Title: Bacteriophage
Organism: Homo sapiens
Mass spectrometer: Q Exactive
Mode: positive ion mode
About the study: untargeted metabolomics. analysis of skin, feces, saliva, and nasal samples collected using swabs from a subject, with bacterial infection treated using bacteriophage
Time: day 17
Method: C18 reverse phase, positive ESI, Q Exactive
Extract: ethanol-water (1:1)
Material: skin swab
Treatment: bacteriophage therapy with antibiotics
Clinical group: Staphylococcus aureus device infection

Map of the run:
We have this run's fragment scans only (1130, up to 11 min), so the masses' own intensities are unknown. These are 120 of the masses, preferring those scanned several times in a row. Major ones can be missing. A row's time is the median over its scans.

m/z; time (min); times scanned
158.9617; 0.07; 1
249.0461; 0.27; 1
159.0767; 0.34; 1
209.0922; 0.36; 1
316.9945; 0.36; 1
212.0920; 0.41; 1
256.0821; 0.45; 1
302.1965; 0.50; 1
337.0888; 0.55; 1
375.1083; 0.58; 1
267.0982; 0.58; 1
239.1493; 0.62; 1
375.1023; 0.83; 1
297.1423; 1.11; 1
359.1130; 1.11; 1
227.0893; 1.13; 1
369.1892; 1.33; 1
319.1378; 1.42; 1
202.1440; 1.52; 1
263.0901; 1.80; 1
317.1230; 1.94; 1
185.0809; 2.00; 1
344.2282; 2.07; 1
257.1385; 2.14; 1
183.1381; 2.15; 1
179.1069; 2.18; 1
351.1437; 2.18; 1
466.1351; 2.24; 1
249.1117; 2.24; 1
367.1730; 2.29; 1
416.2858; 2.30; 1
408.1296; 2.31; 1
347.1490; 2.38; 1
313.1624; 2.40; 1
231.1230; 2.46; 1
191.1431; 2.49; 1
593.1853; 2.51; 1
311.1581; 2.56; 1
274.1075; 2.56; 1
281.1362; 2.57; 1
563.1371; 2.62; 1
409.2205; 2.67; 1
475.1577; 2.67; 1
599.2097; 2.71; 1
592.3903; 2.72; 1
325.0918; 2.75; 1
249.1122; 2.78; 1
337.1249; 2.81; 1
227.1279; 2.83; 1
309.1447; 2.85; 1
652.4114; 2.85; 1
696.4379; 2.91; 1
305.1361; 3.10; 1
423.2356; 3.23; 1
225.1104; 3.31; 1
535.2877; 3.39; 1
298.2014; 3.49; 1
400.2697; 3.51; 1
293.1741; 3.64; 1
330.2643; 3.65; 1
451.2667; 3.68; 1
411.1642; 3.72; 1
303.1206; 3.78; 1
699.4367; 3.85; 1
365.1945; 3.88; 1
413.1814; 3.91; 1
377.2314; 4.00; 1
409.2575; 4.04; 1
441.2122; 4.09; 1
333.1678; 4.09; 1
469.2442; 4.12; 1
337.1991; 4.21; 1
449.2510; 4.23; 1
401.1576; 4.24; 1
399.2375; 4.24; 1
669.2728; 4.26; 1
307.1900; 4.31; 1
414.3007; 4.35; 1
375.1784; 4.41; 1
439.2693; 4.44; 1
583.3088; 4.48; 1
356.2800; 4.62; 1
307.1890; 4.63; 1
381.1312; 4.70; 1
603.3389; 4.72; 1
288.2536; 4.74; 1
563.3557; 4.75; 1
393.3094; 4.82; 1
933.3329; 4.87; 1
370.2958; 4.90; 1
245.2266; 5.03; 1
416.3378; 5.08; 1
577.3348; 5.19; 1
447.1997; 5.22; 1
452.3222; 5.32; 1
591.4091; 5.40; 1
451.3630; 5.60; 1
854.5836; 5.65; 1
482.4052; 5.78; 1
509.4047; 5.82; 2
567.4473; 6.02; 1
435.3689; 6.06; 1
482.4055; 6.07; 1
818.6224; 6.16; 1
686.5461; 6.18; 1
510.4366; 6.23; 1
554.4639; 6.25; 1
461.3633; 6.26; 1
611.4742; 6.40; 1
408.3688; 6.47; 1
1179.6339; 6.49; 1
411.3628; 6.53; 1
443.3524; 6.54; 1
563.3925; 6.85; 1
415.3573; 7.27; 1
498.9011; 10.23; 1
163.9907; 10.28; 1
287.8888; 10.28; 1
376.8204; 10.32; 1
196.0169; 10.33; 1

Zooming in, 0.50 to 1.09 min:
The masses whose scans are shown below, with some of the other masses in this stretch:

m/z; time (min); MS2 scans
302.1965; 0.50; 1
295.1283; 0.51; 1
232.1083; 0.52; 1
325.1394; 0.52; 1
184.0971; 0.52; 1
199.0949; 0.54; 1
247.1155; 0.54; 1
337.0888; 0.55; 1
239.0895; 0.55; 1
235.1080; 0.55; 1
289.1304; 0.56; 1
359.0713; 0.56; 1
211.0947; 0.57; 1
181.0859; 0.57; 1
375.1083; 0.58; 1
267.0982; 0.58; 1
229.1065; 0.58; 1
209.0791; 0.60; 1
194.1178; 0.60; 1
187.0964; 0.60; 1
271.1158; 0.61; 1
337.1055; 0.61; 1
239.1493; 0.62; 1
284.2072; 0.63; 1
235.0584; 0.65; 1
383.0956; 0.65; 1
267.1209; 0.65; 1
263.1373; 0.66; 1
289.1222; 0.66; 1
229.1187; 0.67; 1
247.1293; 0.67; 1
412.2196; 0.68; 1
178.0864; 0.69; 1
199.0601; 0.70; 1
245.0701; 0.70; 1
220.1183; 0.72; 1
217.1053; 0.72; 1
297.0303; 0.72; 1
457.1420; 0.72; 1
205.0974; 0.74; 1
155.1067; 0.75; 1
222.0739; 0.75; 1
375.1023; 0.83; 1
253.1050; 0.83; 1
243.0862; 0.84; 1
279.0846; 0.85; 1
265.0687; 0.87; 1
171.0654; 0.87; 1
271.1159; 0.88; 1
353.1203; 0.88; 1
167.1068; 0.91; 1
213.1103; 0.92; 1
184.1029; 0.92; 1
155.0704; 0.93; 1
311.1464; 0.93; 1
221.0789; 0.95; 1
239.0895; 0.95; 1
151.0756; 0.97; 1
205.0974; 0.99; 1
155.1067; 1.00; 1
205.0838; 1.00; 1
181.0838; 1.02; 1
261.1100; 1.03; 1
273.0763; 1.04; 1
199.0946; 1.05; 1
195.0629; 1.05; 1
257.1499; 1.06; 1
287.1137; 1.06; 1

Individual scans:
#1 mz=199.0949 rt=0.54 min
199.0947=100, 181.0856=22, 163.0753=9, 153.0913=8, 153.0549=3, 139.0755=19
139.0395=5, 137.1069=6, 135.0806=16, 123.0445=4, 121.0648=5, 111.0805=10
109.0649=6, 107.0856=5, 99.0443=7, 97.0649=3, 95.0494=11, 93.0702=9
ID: Neutral losses: H2O to 181.0856. Fragments with one fitting formula: 153.0549 C8H9O3+, 139.0395 C7H7O3+, 135.0806 C9H11O+, 123.0445 C7H7O2+, 121.0648 C8H9O+, 111.0805 C7H11O+, 109.0649 C7H9O+, 107.0856 C8H11+, 99.0443 C5H7O2+, 97.0649 C6H9O+, 95.0494 C6H7O+, 93.0702 C7H9+.

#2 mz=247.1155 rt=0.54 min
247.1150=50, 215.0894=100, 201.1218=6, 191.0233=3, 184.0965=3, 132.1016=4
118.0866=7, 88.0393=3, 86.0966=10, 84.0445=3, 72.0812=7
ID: Neutral losses: CH4O to 215.0894. Fragments with one fitting formula: 118.0866 C5H12NO2+, 86.0966 C5H12N+, 72.0812 C4H10N+.

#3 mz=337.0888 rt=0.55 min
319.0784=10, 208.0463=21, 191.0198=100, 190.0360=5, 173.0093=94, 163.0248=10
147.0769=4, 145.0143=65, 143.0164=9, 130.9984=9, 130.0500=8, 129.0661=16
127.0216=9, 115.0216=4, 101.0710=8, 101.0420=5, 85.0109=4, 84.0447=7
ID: Likely formula C12H20N2O5S2 ([M+H]+, ion C12H21N2O5S2+). Likely class: Carboxylic acids and derivatives.
Fragment ions: 319.0784 C12H19N2O4S2+ (loss of H2O); 208.0463 C7H14NO2S2+; 191.0198 C7H11O2S2+; 190.0360 C7H12NOS2+; 173.0093 C7H9OS2+; 163.0248 C6H11OS2+; 147.0769 C5H11N2O3+; 143.0164 C6H7O2S+; 130.0500 C5H8NO3+; 129.0661 C5H9N2O2+; 127.0216 C6H7OS+; 115.0216 C5H7OS+; 101.0710 C4H9N2O+; 101.0420 C5H9S+; 85.0109 C4H5S+; 84.0447 C4H6NO+

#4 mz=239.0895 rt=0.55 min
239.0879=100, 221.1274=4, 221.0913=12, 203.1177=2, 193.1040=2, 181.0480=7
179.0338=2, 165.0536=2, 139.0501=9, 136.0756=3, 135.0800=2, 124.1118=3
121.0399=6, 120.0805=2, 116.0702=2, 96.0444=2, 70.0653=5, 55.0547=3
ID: Fragments with one fitting formula: 136.0756 C8H10NO+, 120.0805 C8H10N+, 116.0702 C5H10NO2+, 96.0444 C5H6NO+, 70.0653 C4H8N+, 55.0547 C4H7+. Often a marker: 136.0756 (tyrosine immonium), 120.0805 (phenylalanine immonium), 70.0653 (proline immonium); isomers are possible.

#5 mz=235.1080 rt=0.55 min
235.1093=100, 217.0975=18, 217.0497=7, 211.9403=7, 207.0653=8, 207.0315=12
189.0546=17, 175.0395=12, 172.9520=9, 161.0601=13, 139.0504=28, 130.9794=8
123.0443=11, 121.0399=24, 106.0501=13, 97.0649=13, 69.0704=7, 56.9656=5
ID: Likely formula C12H14N2O3 ([M+H]+, ion C12H15N2O3+).
Fragment ions: 235.1093 C12H15N2O3+ precursor; 217.0975 C12H13N2O2+ (loss of H2O); 189.0546 C11H9O3+ (loss of CH6N2); 175.0395 C10H7O3+ (loss of C2H8N2); 161.0601 C10H9O2+ (loss of C2H6N2O); 139.0504 C6H7N2O2+ (loss of C6H8O); 123.0443 C7H7O2+; 121.0399 C6H5N2O+; 106.0501 C3H8NO3+; 97.0649 C6H9O+; 69.0704 C5H9+
Ranked candidates for C12H14N2O3 [M+H]+: 2-(cyclopentanecarbonylamino)pyridine-3-carboxylic acid, O=C(O)c1cccnc1NC(=O)C1CCCC1 (0.12); something else (0.88)

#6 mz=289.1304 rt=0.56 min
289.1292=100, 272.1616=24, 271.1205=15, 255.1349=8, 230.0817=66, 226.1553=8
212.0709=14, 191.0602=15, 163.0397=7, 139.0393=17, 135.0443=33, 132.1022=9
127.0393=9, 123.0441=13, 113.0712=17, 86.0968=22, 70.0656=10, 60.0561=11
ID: Ion formula probably C14H17N4O3+. This scan alone may not settle the call.
Fragment ions: 289.1292 C14H17N4O3+ precursor; 230.0817 C13H12NO3+ (loss of CH5N3); 212.0709 C13H10NO2+ (loss of CH7N3O); 191.0602 C13H7N2+; 163.0397 C9H7O3+; 139.0393 C7H7O3+; 135.0443 C8H7O2+; 127.0393 C6H7O3+; 123.0441 C7H7O2+; 113.0712 C5H9N2O+; 86.0968 C5H12N+; 70.0656 C4H8N+

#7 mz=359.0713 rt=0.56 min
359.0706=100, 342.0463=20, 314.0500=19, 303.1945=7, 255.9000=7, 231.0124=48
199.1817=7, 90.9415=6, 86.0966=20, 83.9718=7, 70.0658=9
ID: Elutes with scan 3, and the two masses fit one molecule, C12H20N2O5S2, as [M+H]+ there and [M+Na]+ here. The ion is then C12H20N2NaO5S2+.
Fragment ions: 359.0706 C12H20N2NaO5S2+ precursor; 314.0500 C11H17NNaO4S2+ (loss of CH3NO); 231.0124 C7H12NaO3S2+; 86.0966 C5H12N+; 70.0658 C4H8N+

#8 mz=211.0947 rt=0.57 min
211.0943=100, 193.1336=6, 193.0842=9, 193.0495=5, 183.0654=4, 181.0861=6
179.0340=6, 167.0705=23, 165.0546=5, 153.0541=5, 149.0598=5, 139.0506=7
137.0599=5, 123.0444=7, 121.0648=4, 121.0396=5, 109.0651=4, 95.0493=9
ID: Neutral losses: H2O to 193.0842. Fragments with one fitting formula: 139.0506 C6H7N2O2+, 121.0648 C8H9O+, 95.0493 C6H7O+.

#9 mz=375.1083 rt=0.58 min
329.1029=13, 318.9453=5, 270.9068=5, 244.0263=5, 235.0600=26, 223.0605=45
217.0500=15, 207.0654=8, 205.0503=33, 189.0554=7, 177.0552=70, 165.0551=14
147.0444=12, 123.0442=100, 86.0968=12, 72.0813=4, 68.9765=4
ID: Neutral losses: CH2O2 to 329.1029. Fragments with one fitting formula: 123.0442 C7H7O2+, 86.0968 C5H12N+.

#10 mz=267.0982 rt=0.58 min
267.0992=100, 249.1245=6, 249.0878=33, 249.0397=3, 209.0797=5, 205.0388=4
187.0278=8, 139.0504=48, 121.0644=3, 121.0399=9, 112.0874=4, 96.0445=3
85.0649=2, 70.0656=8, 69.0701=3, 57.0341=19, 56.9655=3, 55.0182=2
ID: Ion formula probably C12H15N2O5+.
Fragment ions: 267.0992 C12H15N2O5+ precursor; 249.0878 C12H13N2O4+ (loss of H2O); 139.0504 C6H7N2O2+; 121.0644 C8H9O+; 121.0399 C6H5N2O+; 96.0445 C5H6NO+; 85.0649 C5H9O+; 70.0656 C4H8N+; 69.0701 C5H9+; 57.0341 C3H5O+; 55.0182 C3H3O+

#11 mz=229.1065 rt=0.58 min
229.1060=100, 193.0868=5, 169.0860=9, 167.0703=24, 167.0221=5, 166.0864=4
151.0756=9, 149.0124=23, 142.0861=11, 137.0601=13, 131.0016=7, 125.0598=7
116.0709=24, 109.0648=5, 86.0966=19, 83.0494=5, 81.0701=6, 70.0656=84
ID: Neutral losses: C2H4O2 to 169.0860. Fragments with one fitting formula: 137.0601 C8H9O2+, 125.0598 C7H9O2+, 109.0648 C7H9O+, 86.0966 C5H12N+, 83.0494 C5H7O+, 81.0701 C6H9+, 70.0656 C4H8N+. Often a marker: 86.0966 (leucine or isoleucine immonium), 70.0656 (proline immonium); isomers are possible.

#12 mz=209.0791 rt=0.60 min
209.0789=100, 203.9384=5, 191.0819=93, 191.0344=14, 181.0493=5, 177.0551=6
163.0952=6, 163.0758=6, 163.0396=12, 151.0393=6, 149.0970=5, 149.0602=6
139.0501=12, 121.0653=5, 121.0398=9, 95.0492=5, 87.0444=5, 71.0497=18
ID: Composition C9H14NaO4+; not identified further. Another ion of the same compound would help confirm this.

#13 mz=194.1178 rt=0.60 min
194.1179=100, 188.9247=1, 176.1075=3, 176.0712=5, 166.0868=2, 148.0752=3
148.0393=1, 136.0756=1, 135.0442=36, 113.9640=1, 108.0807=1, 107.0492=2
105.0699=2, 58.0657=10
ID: Tentatively (4-carboxyphenyl)methyl-trimethylazanium, C[N+](C)(C)Cc1ccc(C(=O)O)cc1 or a related isomer (C11H16NO2, [M]+).
Fragment ions: 194.1179 C11H16NO2+ precursor; 176.1075 C11H14NO+ (loss of H2O); 166.0868 C9H12NO2+ (loss of C2H4); 148.0752 C9H10NO+ (loss of C2H6O); 136.0756 C8H10NO+ (loss of C3H6O); 135.0442 C8H7O2+ (loss of C3H9N); 107.0492 C7H7O+ (loss of C4H9NO); 105.0699 C8H9+ (loss of C3H7NO2); 58.0657 C3H8N+
Ranked candidates for C11H16NO2 [M]+: (4-carboxyphenyl)methyl-trimethylazanium, C[N+](C)(C)Cc1ccc(C(=O)O)cc1 (0.49); (3-carboxyphenyl)methyl-trimethylazanium, C[N+](C)(C)Cc1cccc(C(=O)O)c1 (0.06); something else (0.45)

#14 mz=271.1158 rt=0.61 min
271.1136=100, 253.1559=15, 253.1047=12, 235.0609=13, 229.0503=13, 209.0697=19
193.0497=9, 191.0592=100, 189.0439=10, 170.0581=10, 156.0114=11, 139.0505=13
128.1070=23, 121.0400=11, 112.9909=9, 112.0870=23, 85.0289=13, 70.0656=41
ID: Neutral losses: H2O to 253.1047. Fragments with one fitting formula: 139.0505 C6H7N2O2+, 128.1070 C7H14NO+, 112.0870 C5H10N3+, 85.0289 C4H5O2+, 70.0656 C4H8N+. Often a marker: 70.0656 (proline immonium); isomers are possible.

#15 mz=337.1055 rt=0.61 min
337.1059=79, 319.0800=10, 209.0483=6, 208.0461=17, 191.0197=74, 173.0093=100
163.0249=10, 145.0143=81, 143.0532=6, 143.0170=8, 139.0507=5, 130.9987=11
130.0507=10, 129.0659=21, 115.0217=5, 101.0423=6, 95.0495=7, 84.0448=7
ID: Fragments with one fitting formula: 139.0507 C6H7N2O2+, 129.0659 C5H9N2O2+, 95.0495 C6H7O+, 84.0448 C4H6NO+.

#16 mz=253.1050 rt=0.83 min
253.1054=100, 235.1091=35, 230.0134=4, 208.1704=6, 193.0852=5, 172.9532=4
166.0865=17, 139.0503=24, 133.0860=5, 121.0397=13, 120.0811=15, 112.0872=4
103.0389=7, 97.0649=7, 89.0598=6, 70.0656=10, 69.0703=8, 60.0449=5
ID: Neutral losses: C2H4O2 to 193.0852. Fragments with one fitting formula: 133.0860 C6H13O3+, 120.0811 C8H10N+, 112.0872 C5H10N3+, 103.0389 C4H7O3+, 97.0649 C6H9O+, 89.0598 C4H9O2+, 70.0656 C4H8N+, 69.0703 C5H9+, 60.0449 C2H6NO+. Often a marker: 120.0811 (phenylalanine immonium), 89.0598 (polyethylene glycol unit), 70.0656 (proline immonium); isomers are possible.

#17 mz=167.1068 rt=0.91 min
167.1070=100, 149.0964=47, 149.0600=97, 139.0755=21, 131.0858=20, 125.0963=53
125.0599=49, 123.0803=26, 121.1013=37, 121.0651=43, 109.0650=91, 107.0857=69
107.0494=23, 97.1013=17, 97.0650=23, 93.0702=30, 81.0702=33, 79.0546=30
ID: Likely formula C10H14O2 ([M+H]+, ion C10H15O2+).
Fragment ions: 167.1070 C10H15O2+ precursor; 149.0964 C10H13O+ (loss of H2O); 139.0755 C8H11O2+ (loss of C2H4); 131.0858 C10H11+ (loss of 2 H2O); 125.0963 C8H13O+ (loss of C2H2O); 125.0599 C7H9O2+ (loss of C3H6); 123.0803 C8H11O+ (loss of C2H4O); 121.1013 C9H13+ (loss of CH2O2); 121.0651 C8H9O+ (loss of C2H6O); 109.0650 C7H9O+ (loss of C3H6O); 107.0857 C8H11+ (loss of C2H4O2); 107.0494 C7H7O+ (loss of C3H8O); 97.1013 C7H13+ (loss of C3H2O2); 97.0650 C6H9O+ (loss of C4H6O); 93.0702 C7H9+ (loss of C3H6O2); 81.0702 C6H9+ (loss of C4H6O2); 79.0546 C6H7+ (loss of C4H8O2)

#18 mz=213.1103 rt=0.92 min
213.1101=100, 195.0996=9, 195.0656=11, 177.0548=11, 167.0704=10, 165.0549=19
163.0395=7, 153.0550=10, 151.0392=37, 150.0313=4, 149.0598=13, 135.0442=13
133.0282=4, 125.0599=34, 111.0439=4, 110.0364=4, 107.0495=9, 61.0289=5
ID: Ion formula probably C9H18NaO4+. The call may need more than this one scan.

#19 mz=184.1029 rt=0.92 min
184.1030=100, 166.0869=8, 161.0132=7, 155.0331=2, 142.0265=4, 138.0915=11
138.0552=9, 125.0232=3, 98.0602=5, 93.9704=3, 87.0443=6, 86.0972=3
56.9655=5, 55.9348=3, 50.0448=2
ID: No confident match or formula.

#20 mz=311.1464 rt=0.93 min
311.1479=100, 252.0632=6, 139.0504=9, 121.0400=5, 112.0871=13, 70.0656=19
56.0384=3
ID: Fragments with one fitting formula: 139.0504 C6H7N2O2+, 112.0871 C5H10N3+, 70.0656 C4H8N+. Often a marker: 70.0656 (proline immonium); isomers are possible. Tentative formulas, best first: C12H19N6O4+, score 0.24.

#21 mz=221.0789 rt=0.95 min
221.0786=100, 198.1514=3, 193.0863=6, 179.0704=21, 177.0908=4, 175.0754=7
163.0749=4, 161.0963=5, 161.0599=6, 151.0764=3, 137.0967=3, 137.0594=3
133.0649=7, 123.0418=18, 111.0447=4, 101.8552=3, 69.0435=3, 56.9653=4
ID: Ion formula probably C10H14NaO4+. Possibly formed in the source.
Fragment ions: 221.0786 C10H14NaO4+ precursor; 179.0704 C10H11O3+; 163.0749 C10H11O2+; 161.0599 C10H9O2+; 151.0764 C9H11O2+ (loss of CH3NaO2); 137.0967 C9H13O+ (loss of CHNaO3); 137.0594 C8H9O2+ (loss of C2H5NaO2); 133.0649 C9H9O+; 123.0418 C5H8NaO2+ (loss of C5H6O2); 111.0447 C6H7O2+

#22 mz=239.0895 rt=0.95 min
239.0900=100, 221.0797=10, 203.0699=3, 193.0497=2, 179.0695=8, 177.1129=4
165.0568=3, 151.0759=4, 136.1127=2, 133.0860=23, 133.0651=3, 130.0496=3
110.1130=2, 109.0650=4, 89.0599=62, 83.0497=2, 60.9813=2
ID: Likely formula C10H16O5 ([M+Na]+, ion C10H16NaO5+). This scan alone may not settle the call.
Fragment ions: 239.0900 C10H16NaO5+ precursor; 221.0797 C10H14NaO4+ (loss of H2O); 151.0759 C9H11O2+; 133.0860 C6H13O3+; 133.0651 C9H9O+; 109.0650 C7H9O+; 89.0599 C4H9O2+

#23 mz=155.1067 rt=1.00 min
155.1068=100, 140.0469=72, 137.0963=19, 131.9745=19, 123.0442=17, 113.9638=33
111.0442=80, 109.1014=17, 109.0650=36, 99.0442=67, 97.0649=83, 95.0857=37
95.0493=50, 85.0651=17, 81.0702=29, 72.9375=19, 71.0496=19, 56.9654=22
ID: Likely formula C9H14O2 ([M+H]+, ion C9H15O2+).
Fragment ions: 155.1068 C9H15O2+ precursor; 137.0963 C9H13O+ (loss of H2O); 111.0442 C6H7O2+ (loss of C3H8); 109.1014 C8H13+ (loss of CH2O2); 109.0650 C7H9O+ (loss of C2H6O); 99.0442 C5H7O2+ (loss of C4H8); 97.0649 C6H9O+ (loss of C3H6O); 95.0857 C7H11+ (loss of C2H4O2); 95.0493 C6H7O+ (loss of C3H8O); 85.0651 C5H9O+ (loss of C4H6O); 81.0702 C6H9+ (loss of C3H6O2); 71.0496 C4H7O+ (loss of C5H8O)

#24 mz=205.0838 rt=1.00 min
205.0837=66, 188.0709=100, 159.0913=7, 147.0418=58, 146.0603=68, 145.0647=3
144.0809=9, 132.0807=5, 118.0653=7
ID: Ion formula probably C10H14NaO3+. This scan alone may not settle the call. Much of the strong signal is not assigned to this ion.

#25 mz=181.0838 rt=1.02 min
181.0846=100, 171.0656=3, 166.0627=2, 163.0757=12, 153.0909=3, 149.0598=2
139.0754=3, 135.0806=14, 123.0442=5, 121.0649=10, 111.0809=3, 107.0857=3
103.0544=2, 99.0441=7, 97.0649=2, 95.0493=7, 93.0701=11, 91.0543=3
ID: Ion formula probably C8H14NaO3+. The call may need more than this one scan.
Fragment ions: 181.0846 C8H14NaO3+ precursor; 139.0754 C8H11O2+; 121.0649 C8H9O+; 111.0809 C7H11O+ (loss of CH3NaO2); 107.0857 C8H11+; 103.0544 C8H7+; 99.0441 C5H7O2+ (loss of C3H7NaO); 97.0649 C6H9O+ (loss of C2H5NaO2); 95.0493 C6H7O+; 93.0701 C7H9+; 91.0543 C7H7+

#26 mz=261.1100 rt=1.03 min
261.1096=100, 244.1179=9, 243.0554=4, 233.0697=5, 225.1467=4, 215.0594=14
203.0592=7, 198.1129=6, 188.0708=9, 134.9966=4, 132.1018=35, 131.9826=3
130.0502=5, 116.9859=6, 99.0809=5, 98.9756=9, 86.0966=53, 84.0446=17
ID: Fragments with one fitting formula: 132.1018 C6H14NO2+, 130.0502 C5H8NO3+, 99.0809 C6H11O+, 86.0966 C5H12N+, 84.0446 C4H6NO+. Often a marker: 86.0966 (leucine or isoleucine immonium), 84.0446 (glutamate or glutamine fragment); isomers are possible.

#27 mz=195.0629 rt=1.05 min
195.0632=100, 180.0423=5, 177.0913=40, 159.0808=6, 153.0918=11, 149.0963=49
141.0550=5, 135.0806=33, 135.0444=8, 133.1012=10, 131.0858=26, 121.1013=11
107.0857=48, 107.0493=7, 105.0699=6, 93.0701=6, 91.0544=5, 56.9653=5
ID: Ion formula probably C8H12NaO4+.

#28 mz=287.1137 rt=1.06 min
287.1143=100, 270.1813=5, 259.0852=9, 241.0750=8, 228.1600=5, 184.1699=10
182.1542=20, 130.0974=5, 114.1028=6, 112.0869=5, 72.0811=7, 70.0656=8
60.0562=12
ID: Fragments with one fitting formula: 130.0974 C5H12N3O+, 114.1028 C5H12N3+, 112.0869 C5H10N3+, 72.0811 C4H10N+, 70.0656 C4H8N+. Often a marker: 70.0656 (proline immonium); isomers are possible.

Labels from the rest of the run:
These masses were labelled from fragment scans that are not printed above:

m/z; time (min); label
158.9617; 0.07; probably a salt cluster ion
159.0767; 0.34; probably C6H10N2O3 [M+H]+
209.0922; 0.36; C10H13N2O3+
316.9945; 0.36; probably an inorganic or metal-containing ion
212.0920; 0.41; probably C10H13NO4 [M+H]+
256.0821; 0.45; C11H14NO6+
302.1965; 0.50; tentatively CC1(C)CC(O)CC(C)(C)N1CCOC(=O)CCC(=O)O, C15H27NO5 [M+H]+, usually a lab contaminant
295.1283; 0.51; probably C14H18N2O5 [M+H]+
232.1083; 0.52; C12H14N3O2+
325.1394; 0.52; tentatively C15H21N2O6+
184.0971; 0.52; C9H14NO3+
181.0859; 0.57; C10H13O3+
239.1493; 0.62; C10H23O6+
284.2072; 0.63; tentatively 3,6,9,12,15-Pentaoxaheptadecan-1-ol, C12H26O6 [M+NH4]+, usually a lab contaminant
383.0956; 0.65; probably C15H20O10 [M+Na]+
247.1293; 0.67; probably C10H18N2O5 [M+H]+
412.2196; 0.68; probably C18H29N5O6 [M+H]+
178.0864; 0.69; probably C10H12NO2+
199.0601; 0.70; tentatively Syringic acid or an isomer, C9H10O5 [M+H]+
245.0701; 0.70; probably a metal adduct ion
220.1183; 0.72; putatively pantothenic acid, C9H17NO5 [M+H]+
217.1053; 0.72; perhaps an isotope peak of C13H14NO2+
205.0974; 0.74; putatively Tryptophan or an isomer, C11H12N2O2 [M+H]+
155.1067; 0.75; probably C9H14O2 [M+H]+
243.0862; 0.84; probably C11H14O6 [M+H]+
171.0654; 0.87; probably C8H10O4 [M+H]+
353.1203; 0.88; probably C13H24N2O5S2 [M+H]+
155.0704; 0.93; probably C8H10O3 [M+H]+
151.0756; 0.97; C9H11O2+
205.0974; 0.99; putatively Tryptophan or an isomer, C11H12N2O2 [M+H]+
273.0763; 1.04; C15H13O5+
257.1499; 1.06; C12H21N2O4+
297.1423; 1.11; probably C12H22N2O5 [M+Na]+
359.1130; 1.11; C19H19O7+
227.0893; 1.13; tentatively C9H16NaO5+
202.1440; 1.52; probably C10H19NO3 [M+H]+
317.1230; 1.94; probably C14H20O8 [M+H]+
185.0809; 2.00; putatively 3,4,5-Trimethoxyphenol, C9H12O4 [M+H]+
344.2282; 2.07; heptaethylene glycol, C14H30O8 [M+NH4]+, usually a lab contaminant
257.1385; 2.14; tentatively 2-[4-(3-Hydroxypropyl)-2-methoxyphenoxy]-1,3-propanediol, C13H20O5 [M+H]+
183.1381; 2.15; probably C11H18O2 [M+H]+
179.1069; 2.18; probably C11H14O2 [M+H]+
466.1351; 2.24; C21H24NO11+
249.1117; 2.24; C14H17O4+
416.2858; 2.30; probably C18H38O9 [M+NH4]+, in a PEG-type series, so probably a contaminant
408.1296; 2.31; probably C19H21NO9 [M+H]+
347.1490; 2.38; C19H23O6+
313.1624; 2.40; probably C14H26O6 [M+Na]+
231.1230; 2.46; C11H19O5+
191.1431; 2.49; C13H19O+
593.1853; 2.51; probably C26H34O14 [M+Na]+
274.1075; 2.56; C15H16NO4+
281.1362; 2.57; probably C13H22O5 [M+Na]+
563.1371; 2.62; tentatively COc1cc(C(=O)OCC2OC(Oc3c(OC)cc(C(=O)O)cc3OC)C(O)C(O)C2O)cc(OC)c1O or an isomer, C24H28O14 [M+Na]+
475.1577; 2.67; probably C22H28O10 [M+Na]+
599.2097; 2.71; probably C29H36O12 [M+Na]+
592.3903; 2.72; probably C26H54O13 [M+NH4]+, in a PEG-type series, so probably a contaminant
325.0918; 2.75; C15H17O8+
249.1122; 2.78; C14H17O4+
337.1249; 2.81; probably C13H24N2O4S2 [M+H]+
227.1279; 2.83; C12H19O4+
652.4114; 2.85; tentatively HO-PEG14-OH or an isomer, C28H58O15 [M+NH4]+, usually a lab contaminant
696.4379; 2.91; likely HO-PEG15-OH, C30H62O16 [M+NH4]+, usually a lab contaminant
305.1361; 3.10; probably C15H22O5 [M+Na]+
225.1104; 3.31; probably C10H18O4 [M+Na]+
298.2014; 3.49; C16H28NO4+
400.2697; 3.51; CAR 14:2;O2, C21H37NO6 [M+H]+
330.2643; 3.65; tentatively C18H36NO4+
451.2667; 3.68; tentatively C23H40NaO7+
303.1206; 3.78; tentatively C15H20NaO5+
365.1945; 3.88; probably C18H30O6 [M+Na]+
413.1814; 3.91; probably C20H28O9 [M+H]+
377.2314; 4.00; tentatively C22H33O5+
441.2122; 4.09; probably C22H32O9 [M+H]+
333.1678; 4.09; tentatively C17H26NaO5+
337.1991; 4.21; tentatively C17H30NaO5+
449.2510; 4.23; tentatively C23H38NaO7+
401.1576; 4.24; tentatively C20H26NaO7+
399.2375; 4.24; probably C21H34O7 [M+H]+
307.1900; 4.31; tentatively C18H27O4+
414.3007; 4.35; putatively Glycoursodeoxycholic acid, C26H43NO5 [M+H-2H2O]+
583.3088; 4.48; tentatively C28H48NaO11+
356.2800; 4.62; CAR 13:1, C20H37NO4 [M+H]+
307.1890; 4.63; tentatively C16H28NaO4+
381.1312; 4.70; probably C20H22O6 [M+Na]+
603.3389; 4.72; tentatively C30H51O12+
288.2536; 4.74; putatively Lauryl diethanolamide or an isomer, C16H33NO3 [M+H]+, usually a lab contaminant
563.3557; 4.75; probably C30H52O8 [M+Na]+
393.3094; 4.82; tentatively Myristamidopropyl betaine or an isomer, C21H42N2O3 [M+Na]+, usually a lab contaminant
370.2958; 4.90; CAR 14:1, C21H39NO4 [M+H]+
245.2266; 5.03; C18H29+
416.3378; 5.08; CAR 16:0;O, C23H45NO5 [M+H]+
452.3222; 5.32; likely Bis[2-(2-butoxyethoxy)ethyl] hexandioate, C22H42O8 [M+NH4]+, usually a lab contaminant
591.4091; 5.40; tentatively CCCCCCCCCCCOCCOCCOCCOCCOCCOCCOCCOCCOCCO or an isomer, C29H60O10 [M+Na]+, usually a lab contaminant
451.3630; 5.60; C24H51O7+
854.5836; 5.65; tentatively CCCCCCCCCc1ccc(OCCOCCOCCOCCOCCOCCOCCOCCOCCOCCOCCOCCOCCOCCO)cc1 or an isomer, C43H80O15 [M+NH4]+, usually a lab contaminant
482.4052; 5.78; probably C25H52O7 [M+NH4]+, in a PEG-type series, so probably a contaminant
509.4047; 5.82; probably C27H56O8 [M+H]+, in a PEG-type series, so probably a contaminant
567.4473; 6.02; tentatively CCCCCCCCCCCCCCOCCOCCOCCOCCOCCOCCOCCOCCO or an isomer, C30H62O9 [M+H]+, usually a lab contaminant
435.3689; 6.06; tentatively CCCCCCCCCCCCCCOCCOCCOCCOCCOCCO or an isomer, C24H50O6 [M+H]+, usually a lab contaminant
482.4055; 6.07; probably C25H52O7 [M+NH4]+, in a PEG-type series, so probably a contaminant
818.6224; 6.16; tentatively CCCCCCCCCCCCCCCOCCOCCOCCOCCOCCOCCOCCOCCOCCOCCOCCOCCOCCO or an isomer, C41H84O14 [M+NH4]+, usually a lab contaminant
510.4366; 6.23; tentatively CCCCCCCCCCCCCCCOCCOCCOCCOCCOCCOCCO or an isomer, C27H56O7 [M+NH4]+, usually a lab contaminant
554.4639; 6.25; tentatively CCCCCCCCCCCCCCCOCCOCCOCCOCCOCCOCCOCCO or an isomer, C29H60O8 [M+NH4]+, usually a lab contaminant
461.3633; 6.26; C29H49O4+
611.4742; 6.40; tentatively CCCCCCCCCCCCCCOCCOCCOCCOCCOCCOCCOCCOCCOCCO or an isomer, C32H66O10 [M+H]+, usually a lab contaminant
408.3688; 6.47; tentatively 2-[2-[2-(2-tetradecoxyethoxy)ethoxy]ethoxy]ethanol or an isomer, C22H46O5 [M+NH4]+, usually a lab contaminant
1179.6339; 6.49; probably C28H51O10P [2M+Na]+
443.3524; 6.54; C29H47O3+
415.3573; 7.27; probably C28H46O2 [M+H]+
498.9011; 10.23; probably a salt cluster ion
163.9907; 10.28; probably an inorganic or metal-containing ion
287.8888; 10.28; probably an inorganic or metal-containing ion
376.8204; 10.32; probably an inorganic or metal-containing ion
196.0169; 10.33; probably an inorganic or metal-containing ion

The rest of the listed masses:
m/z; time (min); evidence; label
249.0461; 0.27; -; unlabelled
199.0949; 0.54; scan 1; unlabelled
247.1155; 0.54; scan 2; unlabelled
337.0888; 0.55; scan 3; probably C12H20N2O5S2 [M+H]+
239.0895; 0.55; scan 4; unlabelled
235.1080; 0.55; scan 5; probably C12H14N2O3 [M+H]+
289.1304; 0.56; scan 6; tentatively C14H17N4O3+
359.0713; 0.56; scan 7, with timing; probably [M+Na]+ of the molecule that gives 337.0888 (C12H20N2O5S2)
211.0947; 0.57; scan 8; unlabelled
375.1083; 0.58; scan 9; unlabelled
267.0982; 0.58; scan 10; tentatively C12H15N2O5+
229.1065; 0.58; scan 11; unlabelled
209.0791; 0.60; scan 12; probably C9H14NaO4+
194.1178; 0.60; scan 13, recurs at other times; tentatively (4-carboxyphenyl)methyl-trimethylazanium or an isomer, C11H16NO2 [M]+, usually a lab contaminant (perhaps background, or a peak's tail)
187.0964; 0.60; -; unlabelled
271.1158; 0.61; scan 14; unlabelled
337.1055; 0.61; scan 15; unlabelled
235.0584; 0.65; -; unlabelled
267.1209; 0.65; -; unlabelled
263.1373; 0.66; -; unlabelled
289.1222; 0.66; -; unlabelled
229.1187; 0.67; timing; probably [M+H-H2O]+ of the molecule that gives 247.1293 (C10H18N2O5)
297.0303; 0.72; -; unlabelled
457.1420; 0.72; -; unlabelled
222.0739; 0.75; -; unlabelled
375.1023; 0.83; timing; probably [M+Na]+ of the molecule that gives 353.1203 (C13H24N2O5S2)
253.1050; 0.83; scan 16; unlabelled
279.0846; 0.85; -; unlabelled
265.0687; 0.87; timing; probably [M+Na]+ of the molecule that gives 243.0862 (C11H14O6)
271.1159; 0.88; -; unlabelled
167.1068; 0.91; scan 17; probably C10H14O2 [M+H]+
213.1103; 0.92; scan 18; tentatively C9H18NaO4+
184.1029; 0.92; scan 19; unlabelled
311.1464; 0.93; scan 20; unlabelled
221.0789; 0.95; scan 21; tentatively C10H14NaO4+
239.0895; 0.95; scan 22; probably C10H16O5 [M+Na]+
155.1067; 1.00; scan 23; probably C9H14O2 [M+H]+
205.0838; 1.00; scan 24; tentatively C10H14NaO3+ (the spectrum may be mixed)
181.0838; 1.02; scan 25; tentatively C8H14NaO3+
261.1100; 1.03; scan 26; unlabelled
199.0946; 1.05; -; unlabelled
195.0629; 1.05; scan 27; tentatively C8H12NaO4+
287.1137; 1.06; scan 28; unlabelled
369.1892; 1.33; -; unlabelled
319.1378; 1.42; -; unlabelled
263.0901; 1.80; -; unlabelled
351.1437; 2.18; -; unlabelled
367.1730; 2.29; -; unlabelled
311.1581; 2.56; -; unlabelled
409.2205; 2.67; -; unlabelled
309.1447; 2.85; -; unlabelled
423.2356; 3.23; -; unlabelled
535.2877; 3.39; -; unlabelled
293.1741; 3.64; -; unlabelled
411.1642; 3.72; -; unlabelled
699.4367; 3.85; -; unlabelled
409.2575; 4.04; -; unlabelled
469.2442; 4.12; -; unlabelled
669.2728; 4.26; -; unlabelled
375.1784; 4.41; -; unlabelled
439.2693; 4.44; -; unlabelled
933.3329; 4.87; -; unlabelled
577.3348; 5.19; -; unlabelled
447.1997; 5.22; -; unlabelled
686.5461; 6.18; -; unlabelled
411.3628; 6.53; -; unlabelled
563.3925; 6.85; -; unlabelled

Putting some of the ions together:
- At 0.55 min, 2 masses probably come from one molecule, C12H20N2O5S2: 337.0888 [M+H]+ and 359.0713 [M+Na]+.
- At 0.67 min, 2 masses probably come from one molecule, C10H18N2O5: 247.1293 [M+H]+ and 229.1187 [M+H-H2O]+.
- At 0.84 min, 2 masses probably come from one molecule, C11H14O6: 243.0862 [M+H]+ and 265.0687 [M+Na]+.
- At 0.88 min, 2 masses probably come from one molecule, C13H24N2O5S2: 353.1203 [M+H]+ and 375.1023 [M+Na]+.